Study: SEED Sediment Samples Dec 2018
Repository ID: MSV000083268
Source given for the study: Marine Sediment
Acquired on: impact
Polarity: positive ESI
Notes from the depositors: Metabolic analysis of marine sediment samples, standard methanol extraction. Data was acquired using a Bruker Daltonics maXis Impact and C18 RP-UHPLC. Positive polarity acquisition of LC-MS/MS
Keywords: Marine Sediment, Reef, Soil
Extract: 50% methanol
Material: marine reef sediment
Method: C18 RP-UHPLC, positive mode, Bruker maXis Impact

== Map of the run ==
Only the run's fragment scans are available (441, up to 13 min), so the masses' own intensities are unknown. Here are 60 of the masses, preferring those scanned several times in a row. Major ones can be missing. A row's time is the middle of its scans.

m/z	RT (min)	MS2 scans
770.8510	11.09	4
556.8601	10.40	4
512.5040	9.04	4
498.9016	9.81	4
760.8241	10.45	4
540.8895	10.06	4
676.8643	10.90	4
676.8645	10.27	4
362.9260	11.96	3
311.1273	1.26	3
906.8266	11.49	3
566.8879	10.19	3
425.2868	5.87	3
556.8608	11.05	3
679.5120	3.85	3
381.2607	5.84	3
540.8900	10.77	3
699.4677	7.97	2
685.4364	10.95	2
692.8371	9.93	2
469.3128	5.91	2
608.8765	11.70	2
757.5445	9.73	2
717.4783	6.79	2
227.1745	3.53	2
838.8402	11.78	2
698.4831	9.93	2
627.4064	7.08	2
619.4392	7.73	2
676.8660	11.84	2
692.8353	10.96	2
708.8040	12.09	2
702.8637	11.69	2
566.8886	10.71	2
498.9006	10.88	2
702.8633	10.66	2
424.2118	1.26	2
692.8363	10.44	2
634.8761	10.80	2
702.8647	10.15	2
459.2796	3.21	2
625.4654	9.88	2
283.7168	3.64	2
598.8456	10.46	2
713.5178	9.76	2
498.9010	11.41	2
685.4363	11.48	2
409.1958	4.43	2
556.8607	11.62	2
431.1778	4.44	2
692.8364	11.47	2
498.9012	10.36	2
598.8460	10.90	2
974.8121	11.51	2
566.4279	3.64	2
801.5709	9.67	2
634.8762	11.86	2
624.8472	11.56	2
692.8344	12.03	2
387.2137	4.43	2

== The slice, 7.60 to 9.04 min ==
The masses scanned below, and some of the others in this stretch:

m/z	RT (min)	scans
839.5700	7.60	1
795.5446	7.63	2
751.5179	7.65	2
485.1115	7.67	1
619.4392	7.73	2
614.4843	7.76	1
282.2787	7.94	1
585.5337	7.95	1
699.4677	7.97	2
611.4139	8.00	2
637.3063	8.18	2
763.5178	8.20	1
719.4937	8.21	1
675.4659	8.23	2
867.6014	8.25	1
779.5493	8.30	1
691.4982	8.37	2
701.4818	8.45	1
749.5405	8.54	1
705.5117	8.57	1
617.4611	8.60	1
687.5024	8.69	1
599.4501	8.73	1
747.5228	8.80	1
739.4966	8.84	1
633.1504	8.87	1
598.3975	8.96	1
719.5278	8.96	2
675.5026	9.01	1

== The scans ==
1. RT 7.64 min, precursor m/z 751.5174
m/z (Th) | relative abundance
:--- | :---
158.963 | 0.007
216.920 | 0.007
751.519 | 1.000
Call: Best ion formula, uncertain: C37H76NaO13+. This ion alone may not settle the call.

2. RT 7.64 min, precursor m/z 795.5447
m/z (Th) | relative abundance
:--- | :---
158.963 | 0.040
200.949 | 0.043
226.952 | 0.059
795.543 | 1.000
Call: Best ion formula, uncertain: C39H80NaO14+. This ion alone may not settle the call.

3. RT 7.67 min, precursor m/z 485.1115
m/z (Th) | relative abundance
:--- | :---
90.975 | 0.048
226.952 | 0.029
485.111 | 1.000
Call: Composition C23H21F3N2NaO3S+; not identified further. This ion alone may not settle the call. (p = 0.90)

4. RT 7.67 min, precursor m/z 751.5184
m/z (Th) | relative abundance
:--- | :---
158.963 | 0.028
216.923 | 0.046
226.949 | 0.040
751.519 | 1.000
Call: Composition C37H76NaO13+; not identified further. This ion alone may not settle the call.

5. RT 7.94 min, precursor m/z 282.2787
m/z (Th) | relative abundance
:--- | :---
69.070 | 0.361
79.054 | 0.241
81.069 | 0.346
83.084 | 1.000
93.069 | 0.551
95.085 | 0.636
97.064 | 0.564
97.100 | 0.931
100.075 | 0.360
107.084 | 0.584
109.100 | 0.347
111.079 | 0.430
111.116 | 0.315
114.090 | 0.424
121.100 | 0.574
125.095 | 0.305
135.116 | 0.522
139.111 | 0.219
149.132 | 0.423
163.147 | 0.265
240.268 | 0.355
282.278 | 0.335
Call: Likely formula C18H35NO ([M+H]+, ion C18H36NO+). A better scan would help confirm this. (p = 0.90).
Peak assignments: m/z 282.278 C18H36NO+ (precursor); m/z 240.268 C16H34N+ (loss of C2H2O); m/z 149.132 C11H17+; m/z 139.111 C9H15O+; m/z 135.116 C10H15+; m/z 114.090 C6H12NO+; m/z 111.116 C8H15+; m/z 109.100 C8H13+; m/z 100.075 C5H10NO+; m/z 97.100 C7H13+; m/z 97.064 C6H9O+; m/z 95.085 C7H11+; m/z 93.069 C7H9+; m/z 79.054 C6H7+; m/z 69.070 C5H9+

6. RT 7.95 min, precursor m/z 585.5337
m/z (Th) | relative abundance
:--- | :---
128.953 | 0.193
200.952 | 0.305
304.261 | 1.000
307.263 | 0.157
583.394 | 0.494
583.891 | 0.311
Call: Appears at about the same time as scan 5, and together they fit one molecule, C18H35NO, as [M+H]+ there and [2M+Na]+ here. So this ion is probably C36H70N2NaO2+.

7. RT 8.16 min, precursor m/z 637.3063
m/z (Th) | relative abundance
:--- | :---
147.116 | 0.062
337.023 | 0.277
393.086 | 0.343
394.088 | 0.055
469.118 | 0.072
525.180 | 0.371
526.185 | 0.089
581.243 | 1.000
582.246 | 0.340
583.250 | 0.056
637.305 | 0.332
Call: Best ion formula, uncertain: C33H51O8P2+. (p = 0.58).
Peak assignments: m/z 637.305 C33H51O8P2+ (precursor); m/z 581.243 C29H43O8P2+ (loss of C4H8); m/z 525.180 C25H35O8P2+; m/z 469.118 C21H27O8P2+; m/z 393.086 C15H23O8P2+; m/z 337.023 C11H15O8P2+; m/z 147.116 C11H15+
Ranked candidates for C33H50O8P2 [M+H]+: CC(C)(C)c1ccc(OP2(=O)OCC3(CO2)COP(=O)(Oc2ccc(C(C)(C)C)cc2C(C)(C)C)OC3)c(C(C)(C)C)c1, p=47%; not listed, p=53%

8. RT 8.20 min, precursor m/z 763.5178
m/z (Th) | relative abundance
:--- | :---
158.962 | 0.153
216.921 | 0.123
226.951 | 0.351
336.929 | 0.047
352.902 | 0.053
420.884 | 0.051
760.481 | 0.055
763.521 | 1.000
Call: Best ion formula, uncertain: C38H76NaO13+. A better scan would help confirm this.

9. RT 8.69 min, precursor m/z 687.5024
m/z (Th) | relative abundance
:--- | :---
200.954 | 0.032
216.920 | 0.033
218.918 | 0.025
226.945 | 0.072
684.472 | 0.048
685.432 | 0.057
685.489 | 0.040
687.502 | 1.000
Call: Likely inorganic or metal-containing ion. A better scan would help confirm this. (p = 0.78)

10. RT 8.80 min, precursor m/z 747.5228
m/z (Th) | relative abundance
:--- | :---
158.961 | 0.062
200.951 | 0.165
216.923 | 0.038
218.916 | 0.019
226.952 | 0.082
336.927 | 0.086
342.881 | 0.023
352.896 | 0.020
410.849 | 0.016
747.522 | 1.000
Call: Best ion formula, uncertain: C38H76NaO12+. A better scan would help confirm this.

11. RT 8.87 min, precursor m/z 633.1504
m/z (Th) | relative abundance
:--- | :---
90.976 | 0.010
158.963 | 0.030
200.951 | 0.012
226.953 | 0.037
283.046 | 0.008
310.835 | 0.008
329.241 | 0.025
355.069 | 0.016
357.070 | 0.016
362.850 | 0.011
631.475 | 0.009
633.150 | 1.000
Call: Best ion formula, uncertain: C33H31Cl2N4O3S+. A better scan would help confirm this. (p = 0.62).
Peak assignments: m/z 633.150 C33H31Cl2N4O3S+ (precursor); m/z 355.069 C18H21Cl2OS+; m/z 200.951 C8H3Cl2O2+
Ranked candidates for C33H30Cl2N4O3S [M+H]+: Cc1cc(C)c(C2C(C#N)=C(N)N(c3ccc(Cl)c([N+](=O)[O-])c3)C3=C2C(=O)CC(C)(C)C3)cc1CSc1ccc(Cl)cc1, p=7%; Cc1cc(CSc2ccc(Cl)cc2)c(C)c(C2C(C#N)=C(N)N(c3cc([N+](=O)[O-])ccc3Cl)C3=C2C(=O)CC(C)(C)C3)c1, p=4%; Cc1cc(C)c(C2C(C#N)=C(N)N(c3cc([N+](=O)[O-])ccc3Cl)C3=C2C(=O)CC(C)(C)C3)cc1CSc1ccc(Cl)cc1, p=3%; Cc1cc(C)c(C2C(C#N)=C(N)N(c3ccc(Cl)cc3[N+](=O)[O-])C3=C2C(=O)CC(C)(C)C3)cc1CSc1ccc(Cl)cc1, p=3%; not listed, p=83%

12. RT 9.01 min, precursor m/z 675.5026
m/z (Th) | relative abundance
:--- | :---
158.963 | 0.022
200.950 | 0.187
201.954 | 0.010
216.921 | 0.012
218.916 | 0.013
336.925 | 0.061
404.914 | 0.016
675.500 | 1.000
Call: Likely inorganic or metal-containing ion. (p = 0.80)

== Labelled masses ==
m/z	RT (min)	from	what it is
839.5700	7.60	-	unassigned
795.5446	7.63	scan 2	tentatively C39H80NaO14+
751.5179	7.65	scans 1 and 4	tentatively C37H76NaO13+
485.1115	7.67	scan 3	probably C23H21F3N2NaO3S+
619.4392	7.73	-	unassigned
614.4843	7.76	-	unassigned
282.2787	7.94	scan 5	probably C18H35NO [M+H]+
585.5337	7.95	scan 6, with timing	probably [2M+Na]+ of the molecule that gives 282.2787 (C18H35NO)
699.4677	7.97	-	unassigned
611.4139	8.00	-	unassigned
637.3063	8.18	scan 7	tentatively C33H51O8P2+
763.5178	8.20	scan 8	tentatively C38H76NaO13+
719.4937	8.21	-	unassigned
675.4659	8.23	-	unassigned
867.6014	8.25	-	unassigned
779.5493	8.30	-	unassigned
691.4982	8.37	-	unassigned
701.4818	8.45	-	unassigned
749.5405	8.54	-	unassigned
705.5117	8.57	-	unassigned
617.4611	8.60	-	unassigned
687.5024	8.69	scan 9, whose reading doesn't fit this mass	unassigned
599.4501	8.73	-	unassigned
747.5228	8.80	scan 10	tentatively C38H76NaO12+
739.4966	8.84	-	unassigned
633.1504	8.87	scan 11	tentatively C33H31Cl2N4O3S+
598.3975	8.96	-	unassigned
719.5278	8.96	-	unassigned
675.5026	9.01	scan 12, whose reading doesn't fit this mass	unassigned

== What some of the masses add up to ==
- At 7.94 min, 2 masses probably come from one molecule, C18H35NO: 282.2787 [M+H]+ and 585.5337 [2M+Na]+.